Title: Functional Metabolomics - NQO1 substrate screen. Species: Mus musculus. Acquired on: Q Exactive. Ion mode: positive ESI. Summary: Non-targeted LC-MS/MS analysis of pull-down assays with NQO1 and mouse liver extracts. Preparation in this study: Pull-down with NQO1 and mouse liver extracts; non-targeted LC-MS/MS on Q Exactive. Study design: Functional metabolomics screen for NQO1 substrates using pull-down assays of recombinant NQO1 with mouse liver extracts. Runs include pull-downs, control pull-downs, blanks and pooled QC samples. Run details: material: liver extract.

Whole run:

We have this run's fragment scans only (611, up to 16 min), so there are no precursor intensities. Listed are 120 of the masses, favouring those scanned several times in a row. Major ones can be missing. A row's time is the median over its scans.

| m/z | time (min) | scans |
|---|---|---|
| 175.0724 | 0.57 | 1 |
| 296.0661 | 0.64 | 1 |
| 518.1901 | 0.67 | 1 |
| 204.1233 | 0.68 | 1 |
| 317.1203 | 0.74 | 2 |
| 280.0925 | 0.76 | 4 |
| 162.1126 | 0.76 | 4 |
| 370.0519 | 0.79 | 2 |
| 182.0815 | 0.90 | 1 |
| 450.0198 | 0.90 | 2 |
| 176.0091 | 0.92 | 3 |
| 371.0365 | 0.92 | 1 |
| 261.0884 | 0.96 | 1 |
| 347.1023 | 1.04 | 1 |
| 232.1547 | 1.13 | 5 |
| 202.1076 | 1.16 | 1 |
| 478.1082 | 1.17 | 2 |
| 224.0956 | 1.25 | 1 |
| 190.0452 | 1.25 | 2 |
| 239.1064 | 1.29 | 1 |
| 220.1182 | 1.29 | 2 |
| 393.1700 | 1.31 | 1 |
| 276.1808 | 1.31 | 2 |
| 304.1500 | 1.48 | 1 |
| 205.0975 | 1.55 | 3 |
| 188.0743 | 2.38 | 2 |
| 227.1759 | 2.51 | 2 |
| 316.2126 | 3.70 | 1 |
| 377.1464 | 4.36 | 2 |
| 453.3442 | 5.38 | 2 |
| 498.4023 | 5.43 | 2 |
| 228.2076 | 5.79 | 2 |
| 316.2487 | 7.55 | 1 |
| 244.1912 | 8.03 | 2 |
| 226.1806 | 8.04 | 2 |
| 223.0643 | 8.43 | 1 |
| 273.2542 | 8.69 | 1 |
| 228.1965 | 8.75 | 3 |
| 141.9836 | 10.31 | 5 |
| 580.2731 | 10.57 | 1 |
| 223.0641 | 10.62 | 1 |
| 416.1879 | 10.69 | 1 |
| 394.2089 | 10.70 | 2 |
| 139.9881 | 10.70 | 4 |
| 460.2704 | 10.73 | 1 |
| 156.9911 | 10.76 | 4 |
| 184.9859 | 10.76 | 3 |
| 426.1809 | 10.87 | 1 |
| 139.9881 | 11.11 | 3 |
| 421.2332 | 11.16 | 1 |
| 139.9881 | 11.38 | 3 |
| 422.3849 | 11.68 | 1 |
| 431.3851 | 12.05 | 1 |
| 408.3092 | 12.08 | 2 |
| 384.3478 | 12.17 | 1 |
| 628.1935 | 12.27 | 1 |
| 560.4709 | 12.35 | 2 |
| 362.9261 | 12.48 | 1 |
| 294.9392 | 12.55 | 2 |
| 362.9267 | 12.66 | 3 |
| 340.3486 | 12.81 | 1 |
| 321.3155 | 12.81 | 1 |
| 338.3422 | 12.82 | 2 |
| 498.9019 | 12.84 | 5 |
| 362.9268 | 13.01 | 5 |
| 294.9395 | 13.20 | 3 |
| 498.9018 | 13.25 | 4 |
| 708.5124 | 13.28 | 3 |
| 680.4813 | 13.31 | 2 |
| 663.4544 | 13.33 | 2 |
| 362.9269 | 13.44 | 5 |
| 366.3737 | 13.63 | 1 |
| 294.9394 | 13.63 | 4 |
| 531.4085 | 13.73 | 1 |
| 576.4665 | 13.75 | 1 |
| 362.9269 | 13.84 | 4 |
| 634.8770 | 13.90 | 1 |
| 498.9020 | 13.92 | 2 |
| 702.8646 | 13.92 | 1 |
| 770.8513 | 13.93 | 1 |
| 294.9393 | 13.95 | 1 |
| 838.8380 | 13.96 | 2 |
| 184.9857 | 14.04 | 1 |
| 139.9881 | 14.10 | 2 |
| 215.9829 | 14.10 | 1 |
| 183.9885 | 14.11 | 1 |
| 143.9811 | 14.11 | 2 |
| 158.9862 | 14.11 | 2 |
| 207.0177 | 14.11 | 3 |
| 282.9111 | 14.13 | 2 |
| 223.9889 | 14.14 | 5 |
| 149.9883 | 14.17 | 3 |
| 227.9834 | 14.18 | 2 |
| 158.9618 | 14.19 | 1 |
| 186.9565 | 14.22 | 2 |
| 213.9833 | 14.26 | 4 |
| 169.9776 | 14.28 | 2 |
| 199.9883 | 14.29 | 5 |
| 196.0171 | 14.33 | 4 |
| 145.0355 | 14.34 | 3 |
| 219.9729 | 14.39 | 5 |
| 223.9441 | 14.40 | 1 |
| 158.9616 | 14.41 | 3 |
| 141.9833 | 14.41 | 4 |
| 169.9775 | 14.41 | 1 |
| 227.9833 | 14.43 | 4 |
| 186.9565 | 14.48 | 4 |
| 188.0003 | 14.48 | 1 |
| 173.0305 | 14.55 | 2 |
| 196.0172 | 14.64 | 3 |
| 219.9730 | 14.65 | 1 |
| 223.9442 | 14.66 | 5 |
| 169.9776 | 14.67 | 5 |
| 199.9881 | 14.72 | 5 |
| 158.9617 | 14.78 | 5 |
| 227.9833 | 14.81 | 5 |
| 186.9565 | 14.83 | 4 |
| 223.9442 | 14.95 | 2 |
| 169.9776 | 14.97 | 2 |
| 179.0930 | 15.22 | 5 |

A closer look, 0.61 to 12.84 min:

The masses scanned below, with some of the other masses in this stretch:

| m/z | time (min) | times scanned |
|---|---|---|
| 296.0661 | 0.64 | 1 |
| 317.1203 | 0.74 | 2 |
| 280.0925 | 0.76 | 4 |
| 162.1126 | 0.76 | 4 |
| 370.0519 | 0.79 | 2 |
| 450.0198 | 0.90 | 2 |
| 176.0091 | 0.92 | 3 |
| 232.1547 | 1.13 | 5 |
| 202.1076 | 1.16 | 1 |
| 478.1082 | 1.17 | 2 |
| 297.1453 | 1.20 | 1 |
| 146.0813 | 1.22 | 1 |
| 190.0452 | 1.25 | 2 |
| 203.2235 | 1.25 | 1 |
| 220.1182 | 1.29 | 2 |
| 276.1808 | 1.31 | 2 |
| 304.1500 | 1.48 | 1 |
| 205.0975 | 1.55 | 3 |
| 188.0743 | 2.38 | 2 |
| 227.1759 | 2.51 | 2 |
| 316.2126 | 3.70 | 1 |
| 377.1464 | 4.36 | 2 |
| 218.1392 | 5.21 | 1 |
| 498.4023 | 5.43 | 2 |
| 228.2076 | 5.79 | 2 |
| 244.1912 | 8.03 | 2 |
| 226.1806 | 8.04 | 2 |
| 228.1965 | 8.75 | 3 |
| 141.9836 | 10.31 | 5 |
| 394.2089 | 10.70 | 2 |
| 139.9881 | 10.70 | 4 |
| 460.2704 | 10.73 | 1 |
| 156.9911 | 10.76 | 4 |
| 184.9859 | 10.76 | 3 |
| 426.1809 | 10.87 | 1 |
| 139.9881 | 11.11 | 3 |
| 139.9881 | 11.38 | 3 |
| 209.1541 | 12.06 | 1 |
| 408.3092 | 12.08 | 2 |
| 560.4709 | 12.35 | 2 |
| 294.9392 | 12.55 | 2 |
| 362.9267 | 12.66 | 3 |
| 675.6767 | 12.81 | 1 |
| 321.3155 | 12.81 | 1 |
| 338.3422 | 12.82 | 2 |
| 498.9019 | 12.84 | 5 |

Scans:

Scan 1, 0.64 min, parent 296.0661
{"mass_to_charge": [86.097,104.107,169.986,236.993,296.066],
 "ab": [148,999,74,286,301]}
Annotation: Glycero-3-phosphocholine, C[N+](C)(C)CCOP(=O)([O-])OCC(O)CO; C8H20NO6P, [M+K]+. No standard was run. Class: Glycerophospholipids.
Possible structures for C8H20NO6P [M+K]+ (probability):
- Glycero-3-phosphocholine, C[N+](C)(C)CCOP(=O)([O-])OCC(O)CO, p=95%
- none of these, p=5%
Peaks:
- 86.097 C5H12N+
- 104.107 C5H14NO+ choline
- 236.993 C5H11KO6P+ from *CCOP(=O)([O-])OCC(O)CO
- 296.066 precursor

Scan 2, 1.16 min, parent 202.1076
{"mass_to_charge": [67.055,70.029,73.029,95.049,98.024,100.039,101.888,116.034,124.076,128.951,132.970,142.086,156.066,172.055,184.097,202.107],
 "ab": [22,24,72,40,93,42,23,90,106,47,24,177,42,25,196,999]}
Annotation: Ion formula C9H16NO4+; adduct and structure open. Class: Organooxygen compounds.
Peaks:
- 67.055 C5H7+
- 70.029 C3H4NO+
- 73.029 C3H5O2+
- 95.049 C6H7O+
- 98.024 C4H4NO2+
- 100.039 C4H6NO2+
- 116.034 C4H6NO3+ (C5H10O lost)
- 124.076 C7H10NO+ (C2H6O3 lost)
- 142.086 C7H12NO2+ (C2H4O2 lost)
- 156.066 C7H10NO3+ (C2H6O lost)
- 184.097 C9H14NO3+ (H2O lost)
- 202.107 precursor

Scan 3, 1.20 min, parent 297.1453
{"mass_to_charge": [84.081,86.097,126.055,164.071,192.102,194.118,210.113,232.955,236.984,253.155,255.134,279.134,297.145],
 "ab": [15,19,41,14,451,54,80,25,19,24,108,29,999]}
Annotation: Likely formula C14H20N2O5 ([M+H]+, ion C14H21N2O5+). Class: Carboxylic acids and derivatives.
Possible structures for C14H20N2O5 [M+H]+ (probability):
- CC(=O)NC(CCCCn1cc(O)c(=O)cc1C)C(=O)O (in silico), p=10%
- CC(=O)NC(CCCCn1ccc(=O)c(O)c1C)C(=O)O (in silico), p=5%
- CC(=O)NC(CCCCNCC(=O)c1ccco1)C(=O)O (in silico), p=3%
- none of these, p=82%
Peaks:
- 86.097 C5H12N+
- 126.055 C6H8NO2+
- 192.102 C11H14NO2+
- 194.118 C11H16NO2+
- 210.113 C11H16NO3+ (C3H5NO2 lost)
- 253.155 C13H21N2O3+ (CO2 lost)
- 255.134 C12H19N2O4+ (C2H2O lost)
- 279.134 C14H19N2O4+ (H2O lost)
- 297.145 precursor

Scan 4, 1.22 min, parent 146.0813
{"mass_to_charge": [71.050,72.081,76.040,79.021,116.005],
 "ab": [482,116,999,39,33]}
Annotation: Ion formula C6H12NO3+; adduct and structure open. Class: Carboxylic acids and derivatives.
Peaks:
- 71.050 C4H7O+ (C2H5NO2 lost)
- 72.081 C4H10N+ (C2H2O3 lost)
- 76.040 C2H6NO2+ (C4H6O lost)

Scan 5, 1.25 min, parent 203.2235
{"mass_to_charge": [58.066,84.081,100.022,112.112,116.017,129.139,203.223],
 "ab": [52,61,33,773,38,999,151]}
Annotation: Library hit: Spermine; C10H26N4; [M+H]+; NCCCNCCCCNCCCN.
Peaks:
- 58.066 C3H8N+
- 84.081 C5H10N+
- 129.139 C7H17N2+ from *CCCCNCCCN
- 203.223 precursor

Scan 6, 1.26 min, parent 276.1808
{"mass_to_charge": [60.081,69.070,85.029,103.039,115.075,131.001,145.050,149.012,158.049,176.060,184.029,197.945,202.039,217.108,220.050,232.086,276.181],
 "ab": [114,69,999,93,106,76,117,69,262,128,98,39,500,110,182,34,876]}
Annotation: acylcarnitine; CAR 6:0;O; C13H25NO5; [M+H]+.
Peaks:
- 60.081 C3H10N+
- 69.070 C5H9+
- 85.029 C4H5O2+
- 103.039 C4H7O3+
- 115.075 C6H11O2+
- 145.050 C6H9O4+
- 217.108 C10H17O5+ (C3H9N lost)
- 276.181 precursor

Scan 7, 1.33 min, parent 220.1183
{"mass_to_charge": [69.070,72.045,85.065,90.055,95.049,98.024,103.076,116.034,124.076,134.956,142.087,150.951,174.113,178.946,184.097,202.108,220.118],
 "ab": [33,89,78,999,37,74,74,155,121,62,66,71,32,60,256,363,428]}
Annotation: C9H17NO5, seen as [M+H]+. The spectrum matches pantothenic acid, CC(C)(CO)C(O)C(=O)NCCC(=O)O (MSI level 2).
Peaks:
- 69.070 C5H9+
- 72.045 C3H6NO+
- 85.065 C5H9O+
- 90.055 C3H8NO2+
- 95.049 C6H7O+
- 98.024 C4H4NO2+
- 103.076 C5H11O2+ from *C(O)C(C)(C)CO
- 116.034 C4H6NO3+ from *C(=O)NCCC(=O)O
- 124.076 C7H10NO+
- 142.087 C7H12NO2+ (C2H6O3 lost)
- 174.113 C8H16NO3+ (CH2O2 lost)
- 184.097 C9H14NO3+ (2 H2O lost)
- 202.108 C9H16NO4+ (H2O lost)
- 220.118 precursor

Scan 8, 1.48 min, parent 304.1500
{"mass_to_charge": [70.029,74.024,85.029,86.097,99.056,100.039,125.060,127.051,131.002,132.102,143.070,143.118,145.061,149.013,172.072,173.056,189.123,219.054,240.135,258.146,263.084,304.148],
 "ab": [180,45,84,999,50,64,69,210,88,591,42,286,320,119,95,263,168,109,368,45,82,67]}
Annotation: Likely formula C12H21N3O6 ([M+H]+, ion C12H22N3O6+). Class: Polypeptides.
Possible structures for C12H21N3O6 [M+H]+ (probability):
- Asp-Gly-Leu, CC(C)CC(NC(=O)CNC(=O)C(N)CC(=O)O)C(=O)O, p=16%
- Asp-Gly-Ile, CCC(C)C(NC(=O)CNC(=O)C(N)CC(=O)O)C(=O)O, p=9%
- none of these, p=75%
Peaks:
- 70.029 C3H4NO+
- 74.024 C2H4NO2+
- 85.029 C4H5O2+
- 86.097 C5H12N+
- 99.056 C4H7N2O+
- 100.039 C4H6NO2+
- 125.060 C7H9O2+
- 127.051 C5H7N2O2+
- 132.102 C6H14NO2+
- 143.070 C7H11O3+
- 143.118 C7H15N2O+
- 145.061 C5H9N2O3+
- 172.072 C6H10N3O3+
- 173.056 C6H9N2O4+
- 189.123 C8H17N2O3+
- 240.135 C11H18N3O3+ (CH2O2 + H2O lost)
- 258.146 C11H20N3O4+ (CH2O2 lost)
- 304.148 precursor

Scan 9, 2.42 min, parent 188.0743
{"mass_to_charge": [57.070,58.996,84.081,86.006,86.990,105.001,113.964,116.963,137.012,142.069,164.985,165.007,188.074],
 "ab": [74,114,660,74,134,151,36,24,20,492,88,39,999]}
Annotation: Likely formula C8H13NO2S ([M+H]+, ion C8H14NO2S+).
Possible structures for C8H13NO2S [M+H]+ (probability):
- 2-butan-2-yl-4,5-dihydro-1,3-thiazole-4-carboxylic acid, CCC(C)C1=NC(C(=O)O)CS1, p=34%
- CCCCC1=NC(C(=O)O)CS1 (in silico), p=11%
- none of these, p=55%
Peaks:
- 57.070 C4H9+
- 58.996 C2H3S+
- 84.081 C5H10N+
- 86.006 C3H4NS+
- 86.990 C3H3OS+
- 105.001 C3H5O2S+ (C5H9N lost)
- 142.069 C7H12NS+ (CH2O2 lost)
- 188.074 precursor

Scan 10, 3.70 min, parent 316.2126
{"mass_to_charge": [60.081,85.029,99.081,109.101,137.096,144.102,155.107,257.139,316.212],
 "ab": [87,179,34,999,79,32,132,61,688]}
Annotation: Ion formula C16H30NO5+; adduct and structure open. Class: Fatty Acyls.
Peaks:
- 60.081 C3H10N+
- 85.029 C4H5O2+
- 109.101 C8H13+
- 137.096 C9H13O+
- 155.107 C9H15O2+
- 257.139 C13H21O5+ (C3H9N lost)
- 316.212 precursor

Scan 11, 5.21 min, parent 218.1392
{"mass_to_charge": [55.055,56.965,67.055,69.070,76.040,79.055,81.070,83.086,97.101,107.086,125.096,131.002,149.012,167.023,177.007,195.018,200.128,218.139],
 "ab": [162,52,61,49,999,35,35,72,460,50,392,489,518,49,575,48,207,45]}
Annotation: Ion formula C10H20NO4+; adduct and structure open. Class: Carboxylic acids and derivatives.
Peaks:
- 55.055 C4H7+
- 67.055 C5H7+
- 69.070 C5H9+
- 76.040 C2H6NO2+
- 83.086 C6H11+
- 97.101 C7H13+
- 107.086 C8H11+
- 125.096 C8H13O+ (C2H7NO3 lost)
- 200.128 C10H18NO3+ (H2O lost)
- 218.139 precursor

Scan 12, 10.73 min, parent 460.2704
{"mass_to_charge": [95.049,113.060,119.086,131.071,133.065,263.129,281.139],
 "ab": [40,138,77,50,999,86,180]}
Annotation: Ion formula probably C26H38NO6+.
Peaks:
- 95.049 C6H7O+
- 113.060 C6H9O2+
- 119.086 C9H11+
- 131.071 C6H11O3+
- 133.065 C9H9O+
- 263.129 C15H19O4+
- 281.139 C15H21O5+

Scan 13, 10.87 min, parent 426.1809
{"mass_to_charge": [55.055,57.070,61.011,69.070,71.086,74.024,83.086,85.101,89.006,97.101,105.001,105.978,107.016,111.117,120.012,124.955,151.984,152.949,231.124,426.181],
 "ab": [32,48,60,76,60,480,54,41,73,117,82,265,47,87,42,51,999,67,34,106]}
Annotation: Likely formula C18H35NO4S3 ([M+H]+, ion C18H36NO4S3+). Class: Carboxylic acids and derivatives.
Possible structures for C18H35NO4S3 [M+H]+ (probability):
- CCCCCCCCCCCCOC(=O)CCSSSCC(N)C(=O)O (in silico), p=16%
- CCCCCCCCCCCCOC(=O)C(C)SSSCC(N)C(=O)O (in silico), p=4%
- none of these, p=80%
Peaks:
- 57.070 C4H9+
- 61.011 C2H5S+
- 69.070 C5H9+
- 71.086 C5H11+
- 74.024 C2H4NO2+
- 83.086 C6H11+
- 85.101 C6H13+
- 89.006 C3H5OS+
- 97.101 C7H13+
- 105.001 C3H5O2S+
- 105.978 C2H4NS2+
- 107.016 C3H7O2S+
- 111.117 C8H15+
- 120.012 C3H6NO2S+
- 151.984 C3H6NO2S2+
- 426.181 precursor

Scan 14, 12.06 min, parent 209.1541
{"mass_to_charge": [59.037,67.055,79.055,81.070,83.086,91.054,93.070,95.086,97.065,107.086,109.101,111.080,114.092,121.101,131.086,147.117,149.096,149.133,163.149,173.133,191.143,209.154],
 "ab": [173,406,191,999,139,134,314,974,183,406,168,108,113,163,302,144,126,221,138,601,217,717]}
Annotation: Ion formula C13H21O2+; adduct and structure open.
Peaks:
- 67.055 C5H7+
- 79.055 C6H7+
- 81.070 C6H9+
- 83.086 C6H11+
- 91.054 C7H7+
- 93.070 C7H9+
- 95.086 C7H11+
- 97.065 C6H9O+
- 107.086 C8H11+
- 109.101 C8H13+
- 111.080 C7H11O+ (C6H10O lost)
- 121.101 C9H13+ (C4H8O2 lost)
- 131.086 C10H11+
- 147.117 C11H15+ (C2H6O2 lost)
- 149.096 C10H13O+ (C3H8O lost)
- 149.133 C11H17+ (C2H4O2 lost)
- 163.149 C12H19+ (CH2O2 lost)
- 173.133 C13H17+ (2 H2O lost)
- 191.143 C13H19O+ (H2O lost)
- 209.154 precursor

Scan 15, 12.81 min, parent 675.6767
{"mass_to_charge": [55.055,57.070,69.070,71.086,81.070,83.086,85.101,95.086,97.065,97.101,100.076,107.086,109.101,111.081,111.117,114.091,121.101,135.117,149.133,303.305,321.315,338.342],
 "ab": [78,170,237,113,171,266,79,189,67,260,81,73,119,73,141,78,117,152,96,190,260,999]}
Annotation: Ion formula C44H87N2O2+; adduct and structure open. Class: Fatty Acyls.
Peaks:
- 55.055 C4H7+
- 57.070 C4H9+
- 69.070 C5H9+
- 71.086 C5H11+
- 81.070 C6H9+
- 83.086 C6H11+
- 85.101 C6H13+
- 95.086 C7H11+
- 97.065 C6H9O+
- 97.101 C7H13+
- 100.076 C5H10NO+
- 107.086 C8H11+
- 109.101 C8H13+
- 111.081 C7H11O+
- 111.117 C8H15+
- 114.091 C6H12NO+
- 121.101 C9H13+
- 135.117 C10H15+
- 149.133 C11H17+
- 303.305 C22H39+
- 321.315 C22H41O+
- 338.342 C22H44NO+

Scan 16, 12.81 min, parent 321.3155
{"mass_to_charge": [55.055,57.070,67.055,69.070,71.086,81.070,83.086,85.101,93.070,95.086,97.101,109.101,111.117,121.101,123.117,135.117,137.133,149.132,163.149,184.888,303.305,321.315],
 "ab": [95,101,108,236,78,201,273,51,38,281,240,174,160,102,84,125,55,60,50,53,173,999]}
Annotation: Ion formula C22H41O+; adduct and structure open. Class: Fatty Acyls. Possibly formed in the source.
Peaks:
- 55.055 C4H7+
- 57.070 C4H9+
- 67.055 C5H7+
- 69.070 C5H9+
- 71.086 C5H11+
- 81.070 C6H9+
- 83.086 C6H11+
- 85.101 C6H13+
- 93.070 C7H9+
- 95.086 C7H11+
- 97.101 C7H13+
- 109.101 C8H13+
- 111.117 C8H15+
- 121.101 C9H13+
- 123.117 C9H15+
- 135.117 C10H15+
- 137.133 C10H17+
- 149.132 C11H17+
- 163.149 C12H19+
- 303.305 C22H39+ (H2O lost)
- 321.315 precursor

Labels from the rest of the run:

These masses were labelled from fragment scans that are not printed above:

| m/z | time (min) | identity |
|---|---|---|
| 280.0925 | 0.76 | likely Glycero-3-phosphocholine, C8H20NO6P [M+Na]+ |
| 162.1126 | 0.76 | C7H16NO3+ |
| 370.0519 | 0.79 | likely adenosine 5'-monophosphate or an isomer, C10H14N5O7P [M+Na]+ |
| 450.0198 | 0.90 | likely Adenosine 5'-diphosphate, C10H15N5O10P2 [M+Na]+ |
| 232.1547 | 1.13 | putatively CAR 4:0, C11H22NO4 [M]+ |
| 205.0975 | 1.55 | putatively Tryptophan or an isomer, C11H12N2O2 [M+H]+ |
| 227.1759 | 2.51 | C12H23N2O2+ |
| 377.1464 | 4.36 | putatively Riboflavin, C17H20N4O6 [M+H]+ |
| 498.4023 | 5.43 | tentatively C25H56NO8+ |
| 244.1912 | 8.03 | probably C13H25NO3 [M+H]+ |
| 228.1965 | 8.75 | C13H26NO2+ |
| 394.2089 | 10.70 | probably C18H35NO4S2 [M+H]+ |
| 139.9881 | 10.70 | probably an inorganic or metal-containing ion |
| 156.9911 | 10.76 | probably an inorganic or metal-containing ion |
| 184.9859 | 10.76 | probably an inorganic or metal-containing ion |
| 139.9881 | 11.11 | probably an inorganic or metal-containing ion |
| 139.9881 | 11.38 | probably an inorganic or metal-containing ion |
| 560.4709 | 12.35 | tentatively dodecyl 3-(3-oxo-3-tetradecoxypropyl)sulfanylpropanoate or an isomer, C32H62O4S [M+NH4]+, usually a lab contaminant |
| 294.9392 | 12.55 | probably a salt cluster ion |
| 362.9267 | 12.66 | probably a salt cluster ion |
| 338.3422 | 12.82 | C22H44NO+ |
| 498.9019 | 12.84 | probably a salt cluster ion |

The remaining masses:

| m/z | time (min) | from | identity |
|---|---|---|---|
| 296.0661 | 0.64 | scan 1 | Glycero-3-phosphocholine, C8H20NO6P [M+K]+ |
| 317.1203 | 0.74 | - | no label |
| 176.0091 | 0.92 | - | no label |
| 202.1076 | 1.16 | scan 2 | C9H16NO4+ |
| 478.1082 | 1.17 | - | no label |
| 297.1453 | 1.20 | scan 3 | probably C14H20N2O5 [M+H]+ |
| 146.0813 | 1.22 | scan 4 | C6H12NO3+ |
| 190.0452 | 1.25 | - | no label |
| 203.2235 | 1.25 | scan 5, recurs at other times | putatively Spermine, C10H26N4 [M+H]+ (perhaps background, or a peak's tail) |
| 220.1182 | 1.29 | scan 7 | putatively pantothenic acid, C9H17NO5 [M+H]+ |
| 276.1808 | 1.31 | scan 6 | CAR 6:0;O, C13H25NO5 [M+H]+ |
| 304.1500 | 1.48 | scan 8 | probably C12H21N3O6 [M+H]+ |
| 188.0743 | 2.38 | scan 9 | probably C8H13NO2S [M+H]+ |
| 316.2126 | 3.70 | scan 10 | C16H30NO5+ |
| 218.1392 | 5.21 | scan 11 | C10H20NO4+ |
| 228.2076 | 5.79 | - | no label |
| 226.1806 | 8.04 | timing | probably [M+H-H2O]+ of the molecule that gives 244.1912 (C13H25NO3) |
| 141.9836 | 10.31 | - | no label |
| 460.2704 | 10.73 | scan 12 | tentatively C26H38NO6+ |
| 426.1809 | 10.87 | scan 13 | probably C18H35NO4S3 [M+H]+ |
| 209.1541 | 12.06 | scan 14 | C13H21O2+ |
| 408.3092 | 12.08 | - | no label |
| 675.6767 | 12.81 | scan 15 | C44H87N2O2+ |
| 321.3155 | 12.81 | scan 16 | C22H41O+ |

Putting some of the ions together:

- At 8.03 min, 2 masses probably come from one molecule, C13H25NO3: 244.1912 [M+H]+ and 226.1806 [M+H-H2O]+.